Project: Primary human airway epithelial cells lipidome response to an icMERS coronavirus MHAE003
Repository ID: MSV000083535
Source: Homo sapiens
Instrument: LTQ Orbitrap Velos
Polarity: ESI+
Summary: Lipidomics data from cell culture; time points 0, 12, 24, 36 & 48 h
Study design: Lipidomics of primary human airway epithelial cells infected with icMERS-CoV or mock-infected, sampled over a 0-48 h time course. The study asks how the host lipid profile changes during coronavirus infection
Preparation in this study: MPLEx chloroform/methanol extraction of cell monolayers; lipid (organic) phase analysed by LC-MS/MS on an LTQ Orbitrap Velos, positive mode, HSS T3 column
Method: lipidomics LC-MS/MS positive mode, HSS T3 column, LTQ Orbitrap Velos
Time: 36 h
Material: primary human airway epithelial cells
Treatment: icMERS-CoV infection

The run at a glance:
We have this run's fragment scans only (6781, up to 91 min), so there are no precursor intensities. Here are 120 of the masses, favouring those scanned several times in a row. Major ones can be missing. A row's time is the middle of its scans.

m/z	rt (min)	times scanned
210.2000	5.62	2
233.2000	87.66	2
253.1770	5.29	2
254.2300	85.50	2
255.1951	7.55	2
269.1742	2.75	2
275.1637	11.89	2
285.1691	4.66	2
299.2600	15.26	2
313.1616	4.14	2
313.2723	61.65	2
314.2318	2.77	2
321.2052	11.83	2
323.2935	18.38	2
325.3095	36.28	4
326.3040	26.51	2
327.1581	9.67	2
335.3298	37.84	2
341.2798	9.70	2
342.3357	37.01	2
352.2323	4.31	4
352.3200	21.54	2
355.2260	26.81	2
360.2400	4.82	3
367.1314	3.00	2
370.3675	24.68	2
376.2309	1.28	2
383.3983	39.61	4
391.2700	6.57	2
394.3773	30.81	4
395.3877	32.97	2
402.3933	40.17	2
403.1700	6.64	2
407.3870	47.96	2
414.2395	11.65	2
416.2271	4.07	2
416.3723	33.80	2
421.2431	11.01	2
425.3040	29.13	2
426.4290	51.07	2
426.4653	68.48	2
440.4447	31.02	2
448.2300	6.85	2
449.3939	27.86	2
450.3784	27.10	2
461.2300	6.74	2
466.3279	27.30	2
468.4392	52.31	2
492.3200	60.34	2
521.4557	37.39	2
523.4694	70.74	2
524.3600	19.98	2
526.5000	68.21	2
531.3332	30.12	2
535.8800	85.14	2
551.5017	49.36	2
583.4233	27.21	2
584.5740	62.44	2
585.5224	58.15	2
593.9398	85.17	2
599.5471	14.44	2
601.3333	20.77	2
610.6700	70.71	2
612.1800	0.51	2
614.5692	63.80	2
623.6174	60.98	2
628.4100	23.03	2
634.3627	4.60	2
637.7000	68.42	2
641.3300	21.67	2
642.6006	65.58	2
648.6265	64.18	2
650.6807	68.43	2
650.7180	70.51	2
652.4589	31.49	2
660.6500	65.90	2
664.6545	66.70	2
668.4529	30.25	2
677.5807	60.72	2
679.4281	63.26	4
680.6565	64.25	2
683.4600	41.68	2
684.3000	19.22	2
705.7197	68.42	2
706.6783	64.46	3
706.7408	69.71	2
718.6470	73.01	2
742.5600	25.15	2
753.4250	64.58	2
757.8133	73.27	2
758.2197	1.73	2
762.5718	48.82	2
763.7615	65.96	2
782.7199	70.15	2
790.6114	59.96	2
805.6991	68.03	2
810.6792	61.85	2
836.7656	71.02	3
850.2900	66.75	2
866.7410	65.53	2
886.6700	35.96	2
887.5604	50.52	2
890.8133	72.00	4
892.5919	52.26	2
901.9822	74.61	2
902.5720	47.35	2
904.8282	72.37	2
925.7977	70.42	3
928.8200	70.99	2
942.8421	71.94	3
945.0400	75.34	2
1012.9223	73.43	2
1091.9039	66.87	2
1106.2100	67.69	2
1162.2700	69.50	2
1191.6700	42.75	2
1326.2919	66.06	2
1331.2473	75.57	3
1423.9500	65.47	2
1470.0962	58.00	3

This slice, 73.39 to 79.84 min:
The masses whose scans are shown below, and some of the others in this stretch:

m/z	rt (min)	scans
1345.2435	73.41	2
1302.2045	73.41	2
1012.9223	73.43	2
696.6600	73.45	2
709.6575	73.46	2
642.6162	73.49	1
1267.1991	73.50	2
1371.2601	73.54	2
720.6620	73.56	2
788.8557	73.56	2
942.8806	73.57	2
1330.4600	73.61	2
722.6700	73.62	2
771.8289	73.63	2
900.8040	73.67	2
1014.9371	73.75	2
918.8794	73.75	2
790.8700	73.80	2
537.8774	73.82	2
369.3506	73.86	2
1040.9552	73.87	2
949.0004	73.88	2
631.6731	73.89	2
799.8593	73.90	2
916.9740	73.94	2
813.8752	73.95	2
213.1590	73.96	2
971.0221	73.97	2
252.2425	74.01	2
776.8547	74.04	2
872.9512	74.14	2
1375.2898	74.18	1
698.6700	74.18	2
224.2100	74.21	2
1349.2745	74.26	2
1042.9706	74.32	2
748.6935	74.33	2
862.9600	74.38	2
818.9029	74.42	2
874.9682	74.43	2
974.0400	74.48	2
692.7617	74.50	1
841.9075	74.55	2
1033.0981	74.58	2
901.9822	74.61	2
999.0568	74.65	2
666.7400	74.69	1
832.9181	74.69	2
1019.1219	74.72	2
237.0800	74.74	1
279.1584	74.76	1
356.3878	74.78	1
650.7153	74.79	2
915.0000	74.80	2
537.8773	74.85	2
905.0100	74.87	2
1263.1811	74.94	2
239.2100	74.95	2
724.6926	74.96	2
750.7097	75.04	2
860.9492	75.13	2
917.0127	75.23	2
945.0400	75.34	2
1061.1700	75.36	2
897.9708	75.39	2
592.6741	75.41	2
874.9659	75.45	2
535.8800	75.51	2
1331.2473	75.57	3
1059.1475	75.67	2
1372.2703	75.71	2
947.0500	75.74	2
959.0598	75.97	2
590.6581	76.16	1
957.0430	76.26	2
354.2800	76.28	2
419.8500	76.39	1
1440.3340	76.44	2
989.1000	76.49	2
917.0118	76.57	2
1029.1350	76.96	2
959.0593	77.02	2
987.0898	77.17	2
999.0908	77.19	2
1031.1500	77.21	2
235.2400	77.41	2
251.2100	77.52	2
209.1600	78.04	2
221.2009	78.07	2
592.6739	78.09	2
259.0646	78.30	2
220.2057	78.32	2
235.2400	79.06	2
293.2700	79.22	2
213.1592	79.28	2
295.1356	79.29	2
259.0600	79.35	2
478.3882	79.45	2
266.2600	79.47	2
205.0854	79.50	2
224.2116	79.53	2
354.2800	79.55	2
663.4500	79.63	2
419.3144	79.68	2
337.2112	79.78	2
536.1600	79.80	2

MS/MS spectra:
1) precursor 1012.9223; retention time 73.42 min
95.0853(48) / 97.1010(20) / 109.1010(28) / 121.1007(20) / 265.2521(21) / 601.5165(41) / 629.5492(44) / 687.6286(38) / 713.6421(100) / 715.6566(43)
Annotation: triacylglycerol; TG 62:4; C65H118O6; [M+NH4]+.
Annotated peaks:
715.6566 C47H87O4+
713.6421 C47H85O4+
687.6286 C45H83O4+
629.5492 C41H73O4+
601.5165 C39H69O4+
265.2521 C18H33O+
121.1007 C9H13+
109.1010 C8H13+
97.1010 C7H13+
95.0853 C7H11+

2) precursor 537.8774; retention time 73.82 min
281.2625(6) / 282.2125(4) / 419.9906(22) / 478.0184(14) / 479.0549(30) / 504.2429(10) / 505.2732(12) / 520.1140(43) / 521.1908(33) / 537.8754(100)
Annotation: Likely inorganic or metal-containing ion. This scan alone may not settle the call.

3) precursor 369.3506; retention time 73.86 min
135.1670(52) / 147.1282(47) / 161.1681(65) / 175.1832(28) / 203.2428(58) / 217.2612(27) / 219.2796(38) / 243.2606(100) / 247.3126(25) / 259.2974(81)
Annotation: Composition C27H45+; not identified further. This scan alone may not settle the call. Much of the strong signal is not assigned to this ion.

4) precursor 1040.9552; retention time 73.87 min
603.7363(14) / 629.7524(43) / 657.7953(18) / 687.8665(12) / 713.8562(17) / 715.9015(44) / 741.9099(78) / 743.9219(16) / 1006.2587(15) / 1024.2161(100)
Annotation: Ion formula probably C67H126NO6+.

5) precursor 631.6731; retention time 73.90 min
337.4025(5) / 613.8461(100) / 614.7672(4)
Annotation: Composition C44H87O+; not identified further. This scan alone may not settle the call. Much of the strong signal is not assigned to this ion.

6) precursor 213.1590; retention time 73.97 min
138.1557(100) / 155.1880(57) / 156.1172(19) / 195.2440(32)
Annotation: Ion formula probably C11H21N2O2+. This scan alone may not settle the call. Much of the strong signal is not assigned to this ion.

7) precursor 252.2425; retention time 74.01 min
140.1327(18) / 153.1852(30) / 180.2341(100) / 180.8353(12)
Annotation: Composition C15H30N3+; not identified further. This scan alone may not settle the call. Much of the strong signal is not assigned to this ion.

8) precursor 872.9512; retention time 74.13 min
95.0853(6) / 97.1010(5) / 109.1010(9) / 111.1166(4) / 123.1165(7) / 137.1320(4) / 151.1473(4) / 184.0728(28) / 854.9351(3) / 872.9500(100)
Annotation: Small ions: 151.1473 C11H19+, 137.1320 C10H17+, 123.1165 C9H15+, 111.1166 C8H15+, 109.1010 C8H13+, 97.1010 C7H13+, 95.0853 C7H11+.

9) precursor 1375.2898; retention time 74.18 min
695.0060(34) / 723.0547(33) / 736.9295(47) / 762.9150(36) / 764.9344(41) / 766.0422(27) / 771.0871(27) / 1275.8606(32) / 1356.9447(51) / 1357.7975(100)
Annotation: Ion formula probably C94H168NO4+. Another ion of the same compound would help confirm this.

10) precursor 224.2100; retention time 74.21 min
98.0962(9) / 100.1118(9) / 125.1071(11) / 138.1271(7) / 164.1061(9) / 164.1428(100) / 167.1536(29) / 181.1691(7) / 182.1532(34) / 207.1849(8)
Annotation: C13H26N3+; most likely C13H25N3 as [M+H]+. No structure assigned.
Annotated peaks:
207.1849 C13H23N2+ (loss of NH3)
181.1691 C11H21N2+ (loss of C2H5N)
167.1536 C10H19N2+ (loss of C3H7N)
164.1428 C11H18N+ (loss of C2H8N2)
138.1271 C9H16N+ (loss of C4H10N2)
125.1071 C7H13N2+ (loss of C6H13N)
100.1118 C6H14N+ (loss of C7H12N2)
98.0962 C6H12N+ (loss of C7H14N2)
Candidates for C13H25N3 [M+H]+, with the chance of each:
0.11 CC(C)C1N2CC3(C)CN1CC(C)(C2)C3N
0.89 other

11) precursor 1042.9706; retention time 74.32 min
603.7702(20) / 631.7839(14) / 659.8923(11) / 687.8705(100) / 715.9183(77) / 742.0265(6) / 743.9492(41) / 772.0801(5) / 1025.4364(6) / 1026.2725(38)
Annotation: Ion formula probably C67H128NO6+.

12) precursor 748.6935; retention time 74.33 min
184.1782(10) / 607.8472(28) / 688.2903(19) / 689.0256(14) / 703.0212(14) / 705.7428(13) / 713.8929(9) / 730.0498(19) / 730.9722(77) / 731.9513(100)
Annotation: Ion formula probably C51H90NO2+.

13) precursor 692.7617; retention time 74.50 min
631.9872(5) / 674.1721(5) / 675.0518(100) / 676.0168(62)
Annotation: Likely inorganic or metal-containing ion. This scan alone may not settle the call.

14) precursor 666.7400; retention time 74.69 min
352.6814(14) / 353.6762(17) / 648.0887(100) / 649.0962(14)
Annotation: Likely inorganic or metal-containing ion. This scan alone may not settle the call.

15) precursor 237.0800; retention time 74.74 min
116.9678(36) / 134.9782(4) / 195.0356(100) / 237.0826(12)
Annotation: Likely inorganic or metal-containing ion.

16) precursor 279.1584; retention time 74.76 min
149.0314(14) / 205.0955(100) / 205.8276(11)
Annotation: Ion formula probably C16H23O4+. This scan alone may not settle the call. Much of the strong signal is not assigned to this ion.

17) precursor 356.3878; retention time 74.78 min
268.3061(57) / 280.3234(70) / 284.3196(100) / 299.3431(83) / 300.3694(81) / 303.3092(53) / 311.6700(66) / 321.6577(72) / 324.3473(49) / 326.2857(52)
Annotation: Ion formula probably C23H50NO+. This scan alone may not settle the call. Much of the strong signal is not assigned to this ion.

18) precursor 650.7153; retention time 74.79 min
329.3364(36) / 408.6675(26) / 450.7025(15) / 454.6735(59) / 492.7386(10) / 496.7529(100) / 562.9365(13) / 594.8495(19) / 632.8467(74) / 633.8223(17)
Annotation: Composition C44H92NO+; not identified further. This scan alone may not settle the call.

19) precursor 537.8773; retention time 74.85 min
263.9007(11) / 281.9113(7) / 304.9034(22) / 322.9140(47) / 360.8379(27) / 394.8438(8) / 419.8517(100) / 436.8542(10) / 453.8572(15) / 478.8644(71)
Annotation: Likely inorganic or metal-containing ion.

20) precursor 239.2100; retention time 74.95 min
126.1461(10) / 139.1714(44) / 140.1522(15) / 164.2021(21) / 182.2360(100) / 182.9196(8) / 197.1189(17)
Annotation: Composition C14H27N2O+; not identified further. This scan alone may not settle the call. Much of the strong signal is not assigned to this ion.

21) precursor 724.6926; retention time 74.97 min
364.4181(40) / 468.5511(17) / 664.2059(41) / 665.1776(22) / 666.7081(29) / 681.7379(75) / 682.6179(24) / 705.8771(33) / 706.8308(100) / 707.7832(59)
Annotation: Ion formula probably C49H90NO2+. This scan alone may not settle the call.

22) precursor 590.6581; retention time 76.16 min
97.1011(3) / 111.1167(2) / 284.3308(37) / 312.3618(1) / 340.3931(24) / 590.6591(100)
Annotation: Composition C41H84N+; not identified further. Likely class: Organonitrogen compounds.
Annotated peaks:
590.6591 C41H84N+ precursor
340.3931 C23H50N+
312.3618 C21H46N+
284.3308 C19H42N+
111.1167 C8H15+
97.1011 C7H13+
Candidates for C41H84N [M]+, with the chance of each:
0.20 [(Z)-docos-13-enyl]-heptadecyl-dimethylazanium, CCCCCCCCC=CCCCCCCCCCCCC[N+](C)(C)CCCCCCCCCCCCCCCCC
0.80 other

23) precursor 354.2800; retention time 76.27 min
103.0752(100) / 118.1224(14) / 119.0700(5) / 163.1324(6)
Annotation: Small ions: 163.1324 C8H19O3+, 119.0700 C5H11O3+, 118.1224 C6H16NO+.

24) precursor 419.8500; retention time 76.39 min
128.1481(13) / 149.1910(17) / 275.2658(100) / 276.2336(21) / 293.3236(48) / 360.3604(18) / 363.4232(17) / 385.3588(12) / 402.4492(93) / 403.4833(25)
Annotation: Likely inorganic or metal-containing ion. This scan alone may not settle the call.

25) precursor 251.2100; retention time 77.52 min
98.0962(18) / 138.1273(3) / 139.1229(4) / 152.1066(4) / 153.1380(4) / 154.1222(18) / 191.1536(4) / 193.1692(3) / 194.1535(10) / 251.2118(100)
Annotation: Formula candidates: C15H27N2O+ 0.82. The first would be C15H26N2O as [M+H]+. Under C15H27N2O+: peaks explained: 194.1535 C12H20NO+, 193.1692 C12H21N2+, 191.1536 C12H19N2+, 154.1222 C9H16NO+, 153.1380 C9H17N2+, 152.1066 C9H14NO+, 139.1229 C8H15N2+, 138.1273 C9H16N+, 98.0962 C6H12N+.

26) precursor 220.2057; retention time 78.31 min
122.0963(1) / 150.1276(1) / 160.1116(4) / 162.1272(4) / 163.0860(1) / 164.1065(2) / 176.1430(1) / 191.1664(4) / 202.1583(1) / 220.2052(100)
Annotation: Ion formula probably C15H26N+.
Annotated peaks:
220.2052 C15H26N+ precursor
191.1664 C13H21N+•
176.1430 C12H18N+ (loss of C3H8)
162.1272 C11H16N+ (loss of C4H10)
150.1276 C10H16N+ (loss of C5H10)
122.0963 C8H12N+ (loss of C7H14)

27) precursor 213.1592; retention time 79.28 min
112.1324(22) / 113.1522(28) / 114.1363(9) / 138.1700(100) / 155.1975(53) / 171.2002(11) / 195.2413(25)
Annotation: Composition C11H21N2O2+; not identified further. This scan alone may not settle the call. Much of the strong signal is not assigned to this ion.

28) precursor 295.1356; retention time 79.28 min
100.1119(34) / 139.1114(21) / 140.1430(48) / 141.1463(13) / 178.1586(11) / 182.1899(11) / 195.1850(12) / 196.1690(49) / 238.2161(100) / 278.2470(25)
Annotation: Small ions: 100.1119 C6H14N+.

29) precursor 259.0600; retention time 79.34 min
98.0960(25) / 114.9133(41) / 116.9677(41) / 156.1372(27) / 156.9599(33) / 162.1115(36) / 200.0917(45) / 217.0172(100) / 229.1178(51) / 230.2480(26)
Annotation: Small ions: 98.0960 C6H12N+.

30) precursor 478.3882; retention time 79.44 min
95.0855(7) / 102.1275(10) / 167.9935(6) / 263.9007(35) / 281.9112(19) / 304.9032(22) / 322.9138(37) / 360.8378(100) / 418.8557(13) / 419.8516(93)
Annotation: Small ions: 102.1275 C6H16N+, 95.0855 C7H11+.

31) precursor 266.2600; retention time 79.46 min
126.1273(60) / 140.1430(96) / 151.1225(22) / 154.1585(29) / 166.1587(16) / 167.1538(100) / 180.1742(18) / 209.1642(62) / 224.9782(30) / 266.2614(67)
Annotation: Small ions: 167.1538 C10H19N2+, 166.1587 C11H20N+, 154.1585 C10H20N+, 151.1225 C9H15N2+, 140.1430 C9H18N+, 126.1273 C8H16N+.

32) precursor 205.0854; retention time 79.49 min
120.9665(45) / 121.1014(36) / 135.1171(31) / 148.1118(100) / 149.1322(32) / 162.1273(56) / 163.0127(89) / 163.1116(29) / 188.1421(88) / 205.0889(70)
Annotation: Small ions: 121.1014 C9H13+.

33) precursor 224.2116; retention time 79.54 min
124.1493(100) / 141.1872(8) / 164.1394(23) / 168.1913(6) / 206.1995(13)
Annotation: Composition C13H26N3+; not identified further. This scan alone may not settle the call. Much of the strong signal is not assigned to this ion.

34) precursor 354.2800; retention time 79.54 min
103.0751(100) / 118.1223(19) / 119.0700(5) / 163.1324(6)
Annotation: Small ions: 163.1324 C8H19O3+, 119.0700 C5H11O3+, 118.1223 C6H16NO+.

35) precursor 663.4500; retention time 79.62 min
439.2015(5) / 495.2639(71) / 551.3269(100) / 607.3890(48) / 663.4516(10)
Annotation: [M+H]+ of C42H63O4P, probably Tris(2,4-di-tert-butylphenyl)phosphate, CC(C)(C)c1ccc(OP(=O)(Oc2ccc(C(C)(C)C)cc2C(C)(C)C)Oc2ccc(C(C)(C)C)cc2C(C)(C)C)c(C(C)(C)C)c1. Likely class: Organic phosphoric acids and derivatives.
Annotated peaks:
663.4516 C42H64O4P+ precursor
607.3890 C38H56O4P+ (loss of C4H8)
551.3269 C34H48O4P+ (loss of C8H16)
495.2639 C30H40O4P+ (loss of C12H24)
439.2015 C26H32O4P+
Candidates for C42H63O4P [M+H]+, with the chance of each:
0.80 Tris(2,4-di-tert-butylphenyl)phosphate, CC(C)(C)c1ccc(OP(=O)(Oc2ccc(C(C)(C)C)cc2C(C)(C)C)Oc2ccc(C(C)(C)C)cc2C(C)(C)C)c(C(C)(C)C)c1
0.04 tris(3,5-ditert-butylphenyl) phosphate, CC(C)(C)c1cc(OP(=O)(Oc2cc(C(C)(C)C)cc(C(C)(C)C)c2)Oc2cc(C(C)(C)C)cc(C(C)(C)C)c2)cc(C(C)(C)C)c1
0.16 other

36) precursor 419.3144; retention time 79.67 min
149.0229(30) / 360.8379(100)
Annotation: C26H43O4+; most likely C26H42O4 as [M+H]+. No structure assigned. Much of the strong signal is not assigned to this ion.

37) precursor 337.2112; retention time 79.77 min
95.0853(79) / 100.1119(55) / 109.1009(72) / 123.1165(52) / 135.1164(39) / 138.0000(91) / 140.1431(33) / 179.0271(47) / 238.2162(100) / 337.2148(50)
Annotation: Small ions: 140.1431 C9H18N+, 135.1164 C10H15+, 123.1165 C9H15+, 109.1009 C8H13+, 100.1119 C6H14N+, 95.0853 C7H11+.

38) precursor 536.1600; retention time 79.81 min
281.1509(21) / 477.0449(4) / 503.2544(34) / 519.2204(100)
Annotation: Likely siloxane background ion. This scan alone may not settle the call.

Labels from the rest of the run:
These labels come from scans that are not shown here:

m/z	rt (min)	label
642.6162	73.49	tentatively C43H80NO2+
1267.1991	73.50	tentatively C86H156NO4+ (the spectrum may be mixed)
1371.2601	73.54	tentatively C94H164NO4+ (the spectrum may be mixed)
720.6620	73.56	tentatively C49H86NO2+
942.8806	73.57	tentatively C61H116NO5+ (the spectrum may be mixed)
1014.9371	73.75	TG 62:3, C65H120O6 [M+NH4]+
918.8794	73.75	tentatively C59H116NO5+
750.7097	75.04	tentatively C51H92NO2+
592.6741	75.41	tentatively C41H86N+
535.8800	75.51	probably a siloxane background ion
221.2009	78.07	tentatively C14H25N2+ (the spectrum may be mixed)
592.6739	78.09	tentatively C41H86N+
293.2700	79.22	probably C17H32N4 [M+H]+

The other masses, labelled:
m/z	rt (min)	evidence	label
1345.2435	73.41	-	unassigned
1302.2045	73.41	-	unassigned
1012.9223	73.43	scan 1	TG 62:4, C65H118O6 [M+NH4]+
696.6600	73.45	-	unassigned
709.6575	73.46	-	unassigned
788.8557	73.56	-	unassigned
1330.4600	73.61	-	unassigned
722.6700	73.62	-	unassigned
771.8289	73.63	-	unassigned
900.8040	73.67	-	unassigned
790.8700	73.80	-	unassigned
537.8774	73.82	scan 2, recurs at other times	probably an inorganic or metal-containing ion (perhaps background, or a peak's tail)
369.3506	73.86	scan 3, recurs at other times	probably C27H45+ (the spectrum may be mixed) (perhaps background, or a peak's tail)
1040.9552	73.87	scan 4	tentatively C67H126NO6+
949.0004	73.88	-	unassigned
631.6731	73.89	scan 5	probably C44H87O+ (the spectrum may be mixed)
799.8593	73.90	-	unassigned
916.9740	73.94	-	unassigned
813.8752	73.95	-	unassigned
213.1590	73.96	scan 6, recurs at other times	tentatively C11H21N2O2+ (the spectrum may be mixed) (perhaps background, or a peak's tail)
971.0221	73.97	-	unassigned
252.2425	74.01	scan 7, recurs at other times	probably C15H30N3+ (the spectrum may be mixed) (perhaps background, or a peak's tail)
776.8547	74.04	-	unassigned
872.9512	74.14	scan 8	unassigned
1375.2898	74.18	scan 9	tentatively C94H168NO4+
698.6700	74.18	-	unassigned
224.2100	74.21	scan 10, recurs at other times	probably C13H25N3 [M+H]+ (perhaps background, or a peak's tail)
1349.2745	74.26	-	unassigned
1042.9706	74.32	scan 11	tentatively C67H128NO6+
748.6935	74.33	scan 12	tentatively C51H90NO2+
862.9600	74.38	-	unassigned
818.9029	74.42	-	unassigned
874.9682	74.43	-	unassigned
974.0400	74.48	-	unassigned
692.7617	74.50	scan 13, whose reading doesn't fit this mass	unassigned
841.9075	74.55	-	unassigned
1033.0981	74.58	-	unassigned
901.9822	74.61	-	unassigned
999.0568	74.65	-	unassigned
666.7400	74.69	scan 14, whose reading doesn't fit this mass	unassigned
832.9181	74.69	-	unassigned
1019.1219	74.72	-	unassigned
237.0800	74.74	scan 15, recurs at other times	probably an inorganic or metal-containing ion (perhaps background, or a peak's tail)
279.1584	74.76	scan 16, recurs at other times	tentatively C16H23O4+ (the spectrum may be mixed) (perhaps background, or a peak's tail)
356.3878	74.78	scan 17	tentatively C23H50NO+ (the spectrum may be mixed)
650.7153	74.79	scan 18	probably C44H92NO+
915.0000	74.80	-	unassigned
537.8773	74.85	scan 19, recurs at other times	probably an inorganic or metal-containing ion (perhaps background, or a peak's tail)
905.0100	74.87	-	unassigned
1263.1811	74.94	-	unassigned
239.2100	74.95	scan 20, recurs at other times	probably C14H27N2O+ (the spectrum may be mixed) (perhaps background, or a peak's tail)
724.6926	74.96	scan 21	tentatively C49H90NO2+
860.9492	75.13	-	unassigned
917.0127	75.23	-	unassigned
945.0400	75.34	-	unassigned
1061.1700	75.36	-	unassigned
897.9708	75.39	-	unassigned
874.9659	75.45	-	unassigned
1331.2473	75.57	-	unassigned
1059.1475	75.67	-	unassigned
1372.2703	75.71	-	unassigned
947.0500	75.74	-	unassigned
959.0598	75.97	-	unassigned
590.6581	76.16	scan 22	C41H84N+
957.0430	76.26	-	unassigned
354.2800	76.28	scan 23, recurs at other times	unassigned (perhaps background, or a peak's tail)
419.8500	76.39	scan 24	probably an inorganic or metal-containing ion
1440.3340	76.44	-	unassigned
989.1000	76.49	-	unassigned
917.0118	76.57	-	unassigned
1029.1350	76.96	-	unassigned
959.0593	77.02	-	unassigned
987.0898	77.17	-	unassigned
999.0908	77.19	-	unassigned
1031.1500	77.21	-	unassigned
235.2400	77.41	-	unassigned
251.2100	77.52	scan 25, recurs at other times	unassigned (perhaps background, or a peak's tail)
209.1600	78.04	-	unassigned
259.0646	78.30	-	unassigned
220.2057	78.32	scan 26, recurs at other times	tentatively C15H26N+ (perhaps background, or a peak's tail)
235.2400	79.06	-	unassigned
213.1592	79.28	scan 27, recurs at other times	probably C11H21N2O2+ (the spectrum may be mixed) (perhaps background, or a peak's tail)
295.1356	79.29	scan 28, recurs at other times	unassigned (perhaps background, or a peak's tail)
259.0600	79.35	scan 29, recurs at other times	unassigned (perhaps background, or a peak's tail)
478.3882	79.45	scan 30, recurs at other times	unassigned (perhaps background, or a peak's tail)
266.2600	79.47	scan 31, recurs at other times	unassigned (perhaps background, or a peak's tail)
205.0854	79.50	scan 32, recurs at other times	unassigned (perhaps background, or a peak's tail)
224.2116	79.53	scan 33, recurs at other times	probably C13H26N3+ (the spectrum may be mixed) (perhaps background, or a peak's tail)
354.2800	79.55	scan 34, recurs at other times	unassigned (perhaps background, or a peak's tail)
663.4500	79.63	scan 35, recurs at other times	likely Tris(2,4-di-tert-butylphenyl)phosphate, C42H63O4P [M+H]+, usually a lab contaminant (perhaps background, or a peak's tail)
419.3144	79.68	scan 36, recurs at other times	probably C26H42O4 [M+H]+ (the spectrum may be mixed) (perhaps background, or a peak's tail)
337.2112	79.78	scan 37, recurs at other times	unassigned (perhaps background, or a peak's tail)
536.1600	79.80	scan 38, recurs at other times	probably a siloxane background ion (perhaps background, or a peak's tail)